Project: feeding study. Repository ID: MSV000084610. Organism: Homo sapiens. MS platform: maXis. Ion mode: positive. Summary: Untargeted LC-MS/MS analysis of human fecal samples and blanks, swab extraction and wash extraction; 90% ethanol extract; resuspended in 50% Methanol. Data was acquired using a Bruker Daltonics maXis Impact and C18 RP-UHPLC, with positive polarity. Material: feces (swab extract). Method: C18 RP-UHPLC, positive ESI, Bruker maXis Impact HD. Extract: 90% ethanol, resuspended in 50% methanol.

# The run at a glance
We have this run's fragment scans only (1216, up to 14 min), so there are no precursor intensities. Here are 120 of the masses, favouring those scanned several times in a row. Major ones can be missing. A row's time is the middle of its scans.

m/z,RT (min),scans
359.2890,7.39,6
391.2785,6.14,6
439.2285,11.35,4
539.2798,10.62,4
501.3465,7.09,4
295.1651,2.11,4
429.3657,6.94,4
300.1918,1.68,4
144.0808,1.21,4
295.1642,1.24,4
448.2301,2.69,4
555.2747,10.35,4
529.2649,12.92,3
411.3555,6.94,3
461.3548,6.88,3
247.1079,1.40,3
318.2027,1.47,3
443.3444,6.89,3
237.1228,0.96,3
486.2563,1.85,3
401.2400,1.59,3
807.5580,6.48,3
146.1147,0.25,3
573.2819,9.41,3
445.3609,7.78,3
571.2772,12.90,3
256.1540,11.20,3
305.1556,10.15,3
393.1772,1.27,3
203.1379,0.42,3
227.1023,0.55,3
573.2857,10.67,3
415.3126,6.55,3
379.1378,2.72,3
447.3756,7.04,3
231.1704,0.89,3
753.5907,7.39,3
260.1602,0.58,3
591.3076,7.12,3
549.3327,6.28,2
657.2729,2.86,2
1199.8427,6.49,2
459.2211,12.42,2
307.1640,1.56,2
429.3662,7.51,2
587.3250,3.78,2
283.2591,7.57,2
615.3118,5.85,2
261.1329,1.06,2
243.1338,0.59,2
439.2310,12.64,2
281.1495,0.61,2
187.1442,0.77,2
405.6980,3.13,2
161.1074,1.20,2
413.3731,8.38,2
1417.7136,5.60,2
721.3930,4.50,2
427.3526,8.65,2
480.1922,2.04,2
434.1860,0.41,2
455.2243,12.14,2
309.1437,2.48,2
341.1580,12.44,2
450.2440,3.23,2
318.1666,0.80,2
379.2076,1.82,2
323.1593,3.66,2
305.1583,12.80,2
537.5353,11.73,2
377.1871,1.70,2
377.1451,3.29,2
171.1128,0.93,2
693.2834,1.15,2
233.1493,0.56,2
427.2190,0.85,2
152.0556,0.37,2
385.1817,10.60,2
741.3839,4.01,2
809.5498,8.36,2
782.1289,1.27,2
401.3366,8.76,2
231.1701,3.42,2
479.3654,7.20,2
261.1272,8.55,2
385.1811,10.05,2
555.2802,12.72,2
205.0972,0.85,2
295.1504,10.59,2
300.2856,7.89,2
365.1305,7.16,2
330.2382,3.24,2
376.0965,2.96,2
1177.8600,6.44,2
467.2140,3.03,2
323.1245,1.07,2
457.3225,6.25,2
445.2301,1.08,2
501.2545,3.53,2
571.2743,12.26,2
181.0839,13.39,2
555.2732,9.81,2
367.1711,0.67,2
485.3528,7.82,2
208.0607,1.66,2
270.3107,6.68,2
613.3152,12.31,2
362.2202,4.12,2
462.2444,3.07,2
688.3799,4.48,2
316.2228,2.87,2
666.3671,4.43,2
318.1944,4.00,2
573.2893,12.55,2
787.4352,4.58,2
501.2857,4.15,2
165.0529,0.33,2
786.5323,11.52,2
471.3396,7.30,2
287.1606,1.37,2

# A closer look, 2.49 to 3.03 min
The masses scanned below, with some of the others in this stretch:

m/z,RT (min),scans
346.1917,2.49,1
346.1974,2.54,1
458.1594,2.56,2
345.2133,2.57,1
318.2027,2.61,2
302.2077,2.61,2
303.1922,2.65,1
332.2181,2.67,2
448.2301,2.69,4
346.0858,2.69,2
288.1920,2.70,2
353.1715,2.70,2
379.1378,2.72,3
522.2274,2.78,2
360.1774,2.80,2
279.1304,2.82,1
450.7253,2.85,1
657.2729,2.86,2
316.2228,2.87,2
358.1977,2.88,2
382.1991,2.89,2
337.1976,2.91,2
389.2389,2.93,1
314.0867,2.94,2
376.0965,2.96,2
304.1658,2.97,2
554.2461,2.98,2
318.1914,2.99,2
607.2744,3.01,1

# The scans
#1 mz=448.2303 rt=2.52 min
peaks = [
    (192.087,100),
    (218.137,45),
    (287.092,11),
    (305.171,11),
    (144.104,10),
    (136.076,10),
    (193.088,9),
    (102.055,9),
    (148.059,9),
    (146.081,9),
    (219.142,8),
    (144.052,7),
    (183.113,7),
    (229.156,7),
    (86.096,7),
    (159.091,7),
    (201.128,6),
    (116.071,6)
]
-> Fragments with one fitting formula: 159.091 C10H11N2+, 146.081 C6H12NO3+, 116.071 C5H10NO2+, 102.055 C4H8NO2+, 86.096 C5H12N+.

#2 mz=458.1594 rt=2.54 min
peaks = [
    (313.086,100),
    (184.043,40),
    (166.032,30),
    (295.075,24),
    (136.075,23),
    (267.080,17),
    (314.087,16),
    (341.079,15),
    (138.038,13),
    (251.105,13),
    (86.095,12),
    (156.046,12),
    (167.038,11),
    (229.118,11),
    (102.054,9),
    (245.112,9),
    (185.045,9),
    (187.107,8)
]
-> Ion formula probably C19H28N3O8S+. Confidence 0.60.

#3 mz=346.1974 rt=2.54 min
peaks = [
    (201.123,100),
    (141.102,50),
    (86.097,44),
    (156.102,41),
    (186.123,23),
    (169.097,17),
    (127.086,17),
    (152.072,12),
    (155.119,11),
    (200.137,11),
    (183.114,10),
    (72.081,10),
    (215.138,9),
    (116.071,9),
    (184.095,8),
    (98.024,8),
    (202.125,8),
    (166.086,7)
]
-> Ion formula probably C15H28N3O6+. A better scan would help confirm this. Confidence 0.72.

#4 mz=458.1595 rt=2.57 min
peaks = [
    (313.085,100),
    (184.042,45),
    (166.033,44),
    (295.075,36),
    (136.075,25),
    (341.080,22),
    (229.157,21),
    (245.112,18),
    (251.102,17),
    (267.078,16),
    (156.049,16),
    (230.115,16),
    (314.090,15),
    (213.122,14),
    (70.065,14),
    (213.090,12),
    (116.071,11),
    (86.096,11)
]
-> Fragments with one fitting formula: 116.071 C5H10NO2+, 86.096 C5H12N+, 70.065 C4H8N+. Formula candidates: C19H28N3O8S+ 0.13.

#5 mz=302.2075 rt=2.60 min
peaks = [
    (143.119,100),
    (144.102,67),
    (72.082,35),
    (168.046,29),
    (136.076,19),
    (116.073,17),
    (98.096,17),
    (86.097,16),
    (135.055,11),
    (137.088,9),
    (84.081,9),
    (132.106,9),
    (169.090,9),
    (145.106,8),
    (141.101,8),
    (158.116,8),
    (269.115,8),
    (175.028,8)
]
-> Fragments with one fitting formula: 143.119 C7H15N2O+, 98.096 C6H12N+, 86.097 C5H12N+, 84.081 C5H10N+, 72.082 C4H10N+. Possible markers: 86.097 (leucine or isoleucine immonium). Formula candidates: C14H28N3O4+ 0.17.

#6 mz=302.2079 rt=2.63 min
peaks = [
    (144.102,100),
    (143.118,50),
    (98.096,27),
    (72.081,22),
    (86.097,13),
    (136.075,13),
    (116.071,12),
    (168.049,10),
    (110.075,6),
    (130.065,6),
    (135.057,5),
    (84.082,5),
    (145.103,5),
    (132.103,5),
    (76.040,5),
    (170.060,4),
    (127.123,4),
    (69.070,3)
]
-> Ion formula probably C14H28N3O4+. Confidence 0.52.

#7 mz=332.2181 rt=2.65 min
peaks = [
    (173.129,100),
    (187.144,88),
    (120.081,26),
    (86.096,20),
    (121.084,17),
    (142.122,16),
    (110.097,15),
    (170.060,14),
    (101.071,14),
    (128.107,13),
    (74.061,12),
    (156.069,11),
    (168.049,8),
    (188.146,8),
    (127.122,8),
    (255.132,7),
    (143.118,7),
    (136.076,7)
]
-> Ion C15H30N3O5+, likely [M+H]+ of C15H29N3O5; structure open. Confidence 0.95.
Chance of each structure for C15H29N3O5 [M+H]+: Thr-Val-Ile, CCC(C)C(NC(=O)C(NC(=O)C(N)C(C)O)C(C)C)C(=O)O: 0.19; Thr-Val-Leu, CC(C)CC(NC(=O)C(NC(=O)C(N)C(C)O)C(C)C)C(=O)O: 0.17; none of these: 0.64

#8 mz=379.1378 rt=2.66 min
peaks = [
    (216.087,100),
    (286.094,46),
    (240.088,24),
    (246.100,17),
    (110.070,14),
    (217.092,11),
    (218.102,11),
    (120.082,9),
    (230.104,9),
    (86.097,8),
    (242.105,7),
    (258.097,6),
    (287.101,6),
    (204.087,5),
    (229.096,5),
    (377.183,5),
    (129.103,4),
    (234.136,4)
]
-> Ion C15H19N6O6+, likely [M+H]+ of C15H18N6O6; structure open. Confidence 0.87.
Chance of each structure for C15H18N6O6 [M+H]+: COC(=O)NC(C(=O)O)C(O)Cc1c(C)nc2n(C)c3nc[nH]c3c(=O)n12 (in silico): 0.22; none of these: 0.78

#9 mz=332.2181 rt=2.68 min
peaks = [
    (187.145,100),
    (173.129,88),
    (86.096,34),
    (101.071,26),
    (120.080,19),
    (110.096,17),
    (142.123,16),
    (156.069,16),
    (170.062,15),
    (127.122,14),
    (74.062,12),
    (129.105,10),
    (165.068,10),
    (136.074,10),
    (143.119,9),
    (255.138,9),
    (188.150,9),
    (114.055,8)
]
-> Ion C15H30N3O5+, likely [M+H]+ of C15H29N3O5; structure open. Confidence 0.90.
Chance of each structure for C15H29N3O5 [M+H]+: Thr-Val-Ile, CCC(C)C(NC(=O)C(NC(=O)C(N)C(C)O)C(C)C)C(=O)O: 0.19; Thr-Val-Leu, CC(C)CC(NC(=O)C(NC(=O)C(N)C(C)O)C(C)C)C(=O)O: 0.17; none of these: 0.64

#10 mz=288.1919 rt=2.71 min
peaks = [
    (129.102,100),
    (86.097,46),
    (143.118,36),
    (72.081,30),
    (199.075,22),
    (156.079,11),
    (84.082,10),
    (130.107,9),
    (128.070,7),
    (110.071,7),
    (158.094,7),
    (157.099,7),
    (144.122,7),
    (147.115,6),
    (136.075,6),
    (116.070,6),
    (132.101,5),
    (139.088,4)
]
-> Ion formula probably C13H26N3O4+. Confidence 0.55.
Chance of each structure for C13H25N3O4 [M+H]+: Gly-Ile-Val, CCC(C)C(NC(=O)CN)C(=O)NC(C(=O)O)C(C)C: 0.15; Val-Gly-Ile, CCC(C)C(NC(=O)CNC(=O)C(N)C(C)C)C(=O)O: 0.07; Gly-Val-Ile, CCC(C)C(NC(=O)C(NC(=O)CN)C(C)C)C(=O)O: 0.07; Gly-Leu-Val, CC(C)CC(NC(=O)CN)C(=O)NC(C(=O)O)C(C)C: 0.05; Gly-Val-Leu, CC(C)CC(NC(=O)C(NC(=O)CN)C(C)C)C(=O)O: 0.04; none of these: 0.62

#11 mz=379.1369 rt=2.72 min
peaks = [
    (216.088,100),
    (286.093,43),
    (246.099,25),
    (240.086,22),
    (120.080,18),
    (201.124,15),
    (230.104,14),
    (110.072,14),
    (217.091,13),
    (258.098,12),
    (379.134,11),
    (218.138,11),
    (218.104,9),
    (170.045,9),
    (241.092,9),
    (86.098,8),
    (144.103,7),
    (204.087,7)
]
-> Ion C15H19N6O6+, likely [M+H]+ of C15H18N6O6; structure open. Confidence 0.86.
Chance of each structure for C15H18N6O6 [M+H]+: COC(=O)NC(C(=O)O)C(O)Cc1c(C)nc2n(C)c3nc[nH]c3c(=O)n12 (in silico): 0.22; none of these: 0.78

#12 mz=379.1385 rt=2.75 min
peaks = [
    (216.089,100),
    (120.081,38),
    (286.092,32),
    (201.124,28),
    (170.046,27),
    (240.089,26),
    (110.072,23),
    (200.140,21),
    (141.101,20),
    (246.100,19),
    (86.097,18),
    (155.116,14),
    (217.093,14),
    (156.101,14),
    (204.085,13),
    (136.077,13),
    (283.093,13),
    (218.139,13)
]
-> Ion C15H19N6O6+, likely [M+H]+ of C15H18N6O6; structure open. A better scan would help confirm this. Confidence 0.85.
Chance of each structure for C15H18N6O6 [M+H]+: COC(=O)NC(C(=O)O)C(O)Cc1c(C)nc2n(C)c3nc[nH]c3c(=O)n12 (in silico): 0.18; none of these: 0.82

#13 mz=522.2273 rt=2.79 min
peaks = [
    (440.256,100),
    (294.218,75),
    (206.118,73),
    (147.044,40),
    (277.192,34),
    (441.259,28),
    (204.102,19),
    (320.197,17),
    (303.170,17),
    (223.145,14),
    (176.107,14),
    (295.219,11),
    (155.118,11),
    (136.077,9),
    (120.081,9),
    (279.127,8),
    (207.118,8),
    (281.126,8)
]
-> Fragments with one fitting formula: 120.081 C8H10N+.

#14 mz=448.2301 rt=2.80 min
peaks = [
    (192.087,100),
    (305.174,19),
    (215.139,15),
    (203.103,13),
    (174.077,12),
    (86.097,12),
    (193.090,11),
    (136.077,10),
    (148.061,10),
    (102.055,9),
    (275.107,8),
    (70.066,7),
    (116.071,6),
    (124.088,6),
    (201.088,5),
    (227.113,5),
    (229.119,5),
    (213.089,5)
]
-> Fragments with one fitting formula: 116.071 C5H10NO2+, 102.055 C4H8NO2+, 86.097 C5H12N+, 70.066 C4H8N+.

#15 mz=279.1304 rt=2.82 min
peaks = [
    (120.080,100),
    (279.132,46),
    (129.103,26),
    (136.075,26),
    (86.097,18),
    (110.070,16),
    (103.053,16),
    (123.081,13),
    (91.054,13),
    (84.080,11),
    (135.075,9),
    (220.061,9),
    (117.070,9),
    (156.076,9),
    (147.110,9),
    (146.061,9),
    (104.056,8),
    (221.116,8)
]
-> Fragments with one fitting formula: 129.103 C6H13N2O+, 120.080 C8H10N+, 91.054 C7H7+, 86.097 C5H12N+, 84.080 C5H10N+. Possible markers: 120.080 (phenylalanine immonium), 86.097 (leucine or isoleucine immonium).

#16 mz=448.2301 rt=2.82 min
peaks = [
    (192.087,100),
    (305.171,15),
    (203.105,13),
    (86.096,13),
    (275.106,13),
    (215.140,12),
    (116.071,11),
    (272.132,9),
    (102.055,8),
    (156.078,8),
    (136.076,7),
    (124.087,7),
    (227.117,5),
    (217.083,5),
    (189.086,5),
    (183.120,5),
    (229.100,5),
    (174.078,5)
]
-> Fragments with one fitting formula: 116.071 C5H10NO2+, 102.055 C4H8NO2+, 86.096 C5H12N+.

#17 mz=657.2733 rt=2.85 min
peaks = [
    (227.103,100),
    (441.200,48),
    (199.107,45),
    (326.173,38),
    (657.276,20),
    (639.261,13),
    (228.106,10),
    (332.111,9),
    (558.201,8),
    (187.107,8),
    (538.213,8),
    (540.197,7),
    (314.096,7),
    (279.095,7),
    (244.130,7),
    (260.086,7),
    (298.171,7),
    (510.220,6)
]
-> Precursor loses H2O to 639.261. Formula candidates: C36H41N4O6S+ 0.09.

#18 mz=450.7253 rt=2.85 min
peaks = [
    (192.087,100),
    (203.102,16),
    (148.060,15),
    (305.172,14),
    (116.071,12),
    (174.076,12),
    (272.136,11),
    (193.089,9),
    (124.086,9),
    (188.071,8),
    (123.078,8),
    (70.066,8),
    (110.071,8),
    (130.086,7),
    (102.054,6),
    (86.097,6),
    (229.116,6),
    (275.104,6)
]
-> Fragments with one fitting formula: 116.071 C5H10NO2+, 102.054 C4H8NO2+, 86.097 C5H12N+, 70.066 C4H8N+.

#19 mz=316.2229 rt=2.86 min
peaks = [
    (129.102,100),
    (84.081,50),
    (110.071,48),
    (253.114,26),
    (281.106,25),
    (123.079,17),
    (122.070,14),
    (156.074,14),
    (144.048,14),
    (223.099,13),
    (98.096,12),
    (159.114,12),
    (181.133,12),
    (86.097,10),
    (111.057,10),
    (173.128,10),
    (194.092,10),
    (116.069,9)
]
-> Fragments with one fitting formula: 98.096 C6H12N+, 86.097 C5H12N+, 84.081 C5H10N+. Possible markers: 84.081 (lysine or pipecolate immonium). Formula candidates: C15H30N3O4+ 0.09.

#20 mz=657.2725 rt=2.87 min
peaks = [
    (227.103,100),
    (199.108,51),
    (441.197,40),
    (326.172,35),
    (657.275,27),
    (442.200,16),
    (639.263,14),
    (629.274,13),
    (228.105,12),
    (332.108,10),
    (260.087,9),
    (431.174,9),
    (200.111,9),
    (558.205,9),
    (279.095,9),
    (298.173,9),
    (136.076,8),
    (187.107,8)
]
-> Precursor loses H2O to 639.263, CO to 629.274. Fragments with one fitting formula: 136.076 C8H10NO+.

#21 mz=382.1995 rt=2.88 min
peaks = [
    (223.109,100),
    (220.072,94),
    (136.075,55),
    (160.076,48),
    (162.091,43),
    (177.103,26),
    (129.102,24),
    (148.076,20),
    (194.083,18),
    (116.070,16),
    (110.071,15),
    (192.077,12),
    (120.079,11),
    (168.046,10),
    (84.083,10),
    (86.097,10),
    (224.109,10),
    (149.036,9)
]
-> Fragments with one fitting formula: 116.070 C5H10NO2+, 86.097 C5H12N+.

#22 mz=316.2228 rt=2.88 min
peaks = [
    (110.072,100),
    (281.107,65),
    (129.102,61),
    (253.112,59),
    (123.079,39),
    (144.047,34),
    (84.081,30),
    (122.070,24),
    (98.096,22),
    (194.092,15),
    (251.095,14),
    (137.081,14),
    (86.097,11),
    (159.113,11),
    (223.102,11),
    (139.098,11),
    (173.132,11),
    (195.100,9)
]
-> Ion formula probably C15H30N3O4+. This spectrum alone may not be enough to confirm it. Confidence 0.64.

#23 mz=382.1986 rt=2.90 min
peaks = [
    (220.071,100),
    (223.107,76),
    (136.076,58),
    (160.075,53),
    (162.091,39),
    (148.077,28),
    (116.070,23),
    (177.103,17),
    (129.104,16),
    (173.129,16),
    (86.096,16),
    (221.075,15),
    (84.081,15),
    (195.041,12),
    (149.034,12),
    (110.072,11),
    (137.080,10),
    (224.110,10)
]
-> Fragments with one fitting formula: 116.070 C5H10NO2+, 86.096 C5H12N+, 84.081 C5H10N+. Possible markers: 86.096 (leucine or isoleucine immonium).

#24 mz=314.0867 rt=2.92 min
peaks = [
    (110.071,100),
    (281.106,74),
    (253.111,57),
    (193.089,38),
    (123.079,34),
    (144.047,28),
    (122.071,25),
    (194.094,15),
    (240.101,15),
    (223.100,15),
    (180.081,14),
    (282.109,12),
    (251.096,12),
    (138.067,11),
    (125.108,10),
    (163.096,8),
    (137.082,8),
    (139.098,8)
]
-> No annotation.

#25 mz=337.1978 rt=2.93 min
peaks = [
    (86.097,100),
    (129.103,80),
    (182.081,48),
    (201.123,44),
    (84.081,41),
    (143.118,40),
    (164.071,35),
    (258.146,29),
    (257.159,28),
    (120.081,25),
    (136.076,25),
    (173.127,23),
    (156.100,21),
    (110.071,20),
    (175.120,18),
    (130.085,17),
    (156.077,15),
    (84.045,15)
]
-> Fragments with one fitting formula: 129.103 C6H13N2O+, 120.081 C8H10N+, 86.097 C5H12N+, 84.081 C5H10N+, 84.045 C4H6NO+. Possible markers: 120.081 (phenylalanine immonium), 86.097 (leucine or isoleucine immonium), 84.081 (lysine or pipecolate immonium). Formula candidates: C15H25N6O3+ 0.09.

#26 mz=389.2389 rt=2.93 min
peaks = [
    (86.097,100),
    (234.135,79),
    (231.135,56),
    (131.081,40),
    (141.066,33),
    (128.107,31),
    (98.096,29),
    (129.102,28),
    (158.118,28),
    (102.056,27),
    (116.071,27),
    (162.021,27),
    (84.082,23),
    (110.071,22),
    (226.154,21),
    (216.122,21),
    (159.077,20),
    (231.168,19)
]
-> Fragments with one fitting formula: 116.071 C5H10NO2+, 102.056 C4H8NO2+, 98.096 C6H12N+, 86.097 C5H12N+. Possible markers: 86.097 (leucine or isoleucine immonium). Formula candidates: C17H33N4O6+ 0.09.

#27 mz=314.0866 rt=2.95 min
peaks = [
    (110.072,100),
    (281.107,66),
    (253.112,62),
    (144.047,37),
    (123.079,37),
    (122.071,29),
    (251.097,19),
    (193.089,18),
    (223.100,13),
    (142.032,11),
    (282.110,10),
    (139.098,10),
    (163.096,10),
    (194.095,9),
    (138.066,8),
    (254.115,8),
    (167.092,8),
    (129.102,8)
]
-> Unassigned.

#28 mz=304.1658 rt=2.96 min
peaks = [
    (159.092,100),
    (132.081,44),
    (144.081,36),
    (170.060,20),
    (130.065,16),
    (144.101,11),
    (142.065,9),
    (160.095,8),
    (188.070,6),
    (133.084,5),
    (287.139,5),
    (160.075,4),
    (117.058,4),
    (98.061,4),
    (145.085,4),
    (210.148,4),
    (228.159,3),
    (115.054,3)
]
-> Likely tryptophylvaline, CC(C)C(NC(=O)C(N)Cc1c[nH]c2ccccc12)C(=O)O or a close isomer (C16H21N3O3, [M+H]+). Confidence 0.71. Class: Carboxylic acids and derivatives.

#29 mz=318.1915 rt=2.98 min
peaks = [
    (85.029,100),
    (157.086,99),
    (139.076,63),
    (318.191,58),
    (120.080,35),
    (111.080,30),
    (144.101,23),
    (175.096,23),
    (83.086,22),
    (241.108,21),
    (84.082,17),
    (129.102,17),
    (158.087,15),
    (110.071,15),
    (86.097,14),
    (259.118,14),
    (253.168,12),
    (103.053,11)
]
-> Precursor loses C3H9N to 259.118. A weak lead: CAR 8:1;O2, C15H27NO6, [M+H]+. Confidence 0.51.

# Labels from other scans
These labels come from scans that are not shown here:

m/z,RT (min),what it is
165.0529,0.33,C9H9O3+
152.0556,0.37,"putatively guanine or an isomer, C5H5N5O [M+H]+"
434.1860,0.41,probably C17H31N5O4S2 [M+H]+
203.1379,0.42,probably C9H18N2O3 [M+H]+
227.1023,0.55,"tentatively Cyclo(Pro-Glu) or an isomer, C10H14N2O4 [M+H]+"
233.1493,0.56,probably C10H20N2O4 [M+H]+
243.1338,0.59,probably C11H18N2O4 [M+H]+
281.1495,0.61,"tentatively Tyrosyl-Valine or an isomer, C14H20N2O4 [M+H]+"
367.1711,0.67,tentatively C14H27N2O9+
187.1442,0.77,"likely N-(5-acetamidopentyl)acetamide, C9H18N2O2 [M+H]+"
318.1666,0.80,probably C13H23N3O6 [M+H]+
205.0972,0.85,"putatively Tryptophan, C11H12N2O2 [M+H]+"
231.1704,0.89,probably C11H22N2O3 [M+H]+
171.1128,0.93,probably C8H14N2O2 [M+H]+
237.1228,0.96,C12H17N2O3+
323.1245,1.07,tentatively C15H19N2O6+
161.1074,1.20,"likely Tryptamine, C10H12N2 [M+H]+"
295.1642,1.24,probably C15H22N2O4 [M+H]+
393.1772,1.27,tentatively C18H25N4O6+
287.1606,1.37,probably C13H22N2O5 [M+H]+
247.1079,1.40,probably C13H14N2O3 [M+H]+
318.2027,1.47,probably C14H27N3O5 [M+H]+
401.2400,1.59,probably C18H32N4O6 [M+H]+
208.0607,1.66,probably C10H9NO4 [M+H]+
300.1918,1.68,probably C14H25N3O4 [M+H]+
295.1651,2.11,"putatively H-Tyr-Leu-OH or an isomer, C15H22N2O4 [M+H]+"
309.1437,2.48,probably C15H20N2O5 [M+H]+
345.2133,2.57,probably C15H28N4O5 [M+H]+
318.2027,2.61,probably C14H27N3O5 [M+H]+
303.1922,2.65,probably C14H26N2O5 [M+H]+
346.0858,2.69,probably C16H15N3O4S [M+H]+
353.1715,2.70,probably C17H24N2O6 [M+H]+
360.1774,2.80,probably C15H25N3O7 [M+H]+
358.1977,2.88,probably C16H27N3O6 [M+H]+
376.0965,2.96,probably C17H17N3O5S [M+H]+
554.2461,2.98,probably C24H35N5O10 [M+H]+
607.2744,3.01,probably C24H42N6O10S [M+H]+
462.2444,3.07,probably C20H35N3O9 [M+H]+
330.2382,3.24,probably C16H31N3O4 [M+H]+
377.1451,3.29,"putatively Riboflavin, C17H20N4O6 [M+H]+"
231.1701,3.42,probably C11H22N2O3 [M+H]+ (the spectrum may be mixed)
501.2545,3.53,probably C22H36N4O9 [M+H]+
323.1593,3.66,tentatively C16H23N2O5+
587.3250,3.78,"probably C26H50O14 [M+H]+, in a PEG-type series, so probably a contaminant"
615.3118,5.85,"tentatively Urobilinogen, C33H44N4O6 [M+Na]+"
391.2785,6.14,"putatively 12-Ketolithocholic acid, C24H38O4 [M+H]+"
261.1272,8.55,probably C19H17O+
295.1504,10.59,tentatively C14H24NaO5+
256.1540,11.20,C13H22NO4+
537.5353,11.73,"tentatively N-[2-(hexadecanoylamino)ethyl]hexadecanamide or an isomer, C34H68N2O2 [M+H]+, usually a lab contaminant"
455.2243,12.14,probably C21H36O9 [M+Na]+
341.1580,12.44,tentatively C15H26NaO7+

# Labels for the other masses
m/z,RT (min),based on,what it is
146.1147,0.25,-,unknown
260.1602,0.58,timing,probably [M+NH4]+ of the molecule that gives 243.1338 (C11H18N2O4)
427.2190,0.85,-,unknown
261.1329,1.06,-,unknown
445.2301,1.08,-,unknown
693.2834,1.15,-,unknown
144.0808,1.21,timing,probably [M+H-NH3]+ of the molecule that gives 161.1074 (likely Tryptamine)
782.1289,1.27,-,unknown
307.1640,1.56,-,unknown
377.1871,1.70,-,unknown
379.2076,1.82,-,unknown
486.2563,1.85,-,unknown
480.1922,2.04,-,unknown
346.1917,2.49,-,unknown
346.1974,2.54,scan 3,tentatively C15H28N3O6+
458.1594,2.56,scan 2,tentatively C19H28N3O8S+
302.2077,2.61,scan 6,tentatively C14H28N3O4+
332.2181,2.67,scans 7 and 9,probably C15H29N3O5 [M+H]+
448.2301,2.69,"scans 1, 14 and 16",unknown
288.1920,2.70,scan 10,tentatively C13H26N3O4+
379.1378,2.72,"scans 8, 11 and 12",probably C15H18N6O6 [M+H]+
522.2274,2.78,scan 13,unknown
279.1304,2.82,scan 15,unknown
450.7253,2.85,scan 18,unknown
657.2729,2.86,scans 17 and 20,unknown
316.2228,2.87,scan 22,tentatively C15H30N3O4+
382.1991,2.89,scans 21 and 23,unknown
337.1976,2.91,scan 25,unknown
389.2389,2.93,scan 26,unknown
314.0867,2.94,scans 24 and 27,unknown
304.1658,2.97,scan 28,"likely tryptophylvaline or an isomer, C16H21N3O3 [M+H]+"
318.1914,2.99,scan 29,"tentatively CAR 8:1;O2, C15H27NO6 [M+H]+"
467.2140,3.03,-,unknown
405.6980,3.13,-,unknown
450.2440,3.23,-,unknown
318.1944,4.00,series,"likely an ethoxylated polymer, one of a series with steps of C2H4O"
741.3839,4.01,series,"likely an ethoxylated polymer, one of a series with steps of C2H4O"
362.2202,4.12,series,"likely an ethoxylated polymer, one of a series with steps of C2H4O"
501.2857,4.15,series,"likely an ethoxylated polymer, one of a series with steps of C2H4O"
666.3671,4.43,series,"likely an ethoxylated polymer, one of a series with steps of C2H4O"
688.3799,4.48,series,"likely an ethoxylated polymer, one of a series with steps of C2H4O"
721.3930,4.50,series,"likely an ethoxylated polymer, one of a series with steps of C2H4O"
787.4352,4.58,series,"likely an ethoxylated polymer, one of a series with steps of C2H4O"
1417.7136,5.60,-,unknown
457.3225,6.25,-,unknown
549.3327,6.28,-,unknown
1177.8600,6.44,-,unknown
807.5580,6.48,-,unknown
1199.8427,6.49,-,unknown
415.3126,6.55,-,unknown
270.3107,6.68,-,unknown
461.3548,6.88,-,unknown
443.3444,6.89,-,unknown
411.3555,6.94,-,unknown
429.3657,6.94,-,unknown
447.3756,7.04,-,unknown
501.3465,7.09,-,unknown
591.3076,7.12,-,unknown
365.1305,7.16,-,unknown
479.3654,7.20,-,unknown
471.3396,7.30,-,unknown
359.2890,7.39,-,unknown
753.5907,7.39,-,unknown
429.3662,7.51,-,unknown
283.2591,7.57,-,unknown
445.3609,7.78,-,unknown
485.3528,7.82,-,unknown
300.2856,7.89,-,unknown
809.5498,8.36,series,"likely an ethoxylated polymer, one of a series with steps of C2H4O"
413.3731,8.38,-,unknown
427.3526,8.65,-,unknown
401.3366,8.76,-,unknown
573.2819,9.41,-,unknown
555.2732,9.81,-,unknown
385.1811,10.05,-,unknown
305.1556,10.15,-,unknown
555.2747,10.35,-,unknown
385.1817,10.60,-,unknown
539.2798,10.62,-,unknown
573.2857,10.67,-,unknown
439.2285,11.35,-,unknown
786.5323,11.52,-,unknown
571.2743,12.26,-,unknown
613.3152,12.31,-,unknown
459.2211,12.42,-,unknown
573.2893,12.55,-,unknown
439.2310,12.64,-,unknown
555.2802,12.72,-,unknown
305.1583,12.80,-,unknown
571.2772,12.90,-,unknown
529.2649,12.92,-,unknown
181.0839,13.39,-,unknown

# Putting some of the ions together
- At 0.59 min, 2 masses probably come from one molecule, C11H18N2O4: 243.1338 [M+H]+ and 260.1602 [M+NH4]+.
- At 1.20 min, 2 masses probably come from one molecule, likely Tryptamine (C10H12N2): 161.1074 [M+H]+ and 144.0808 [M+H-NH3]+.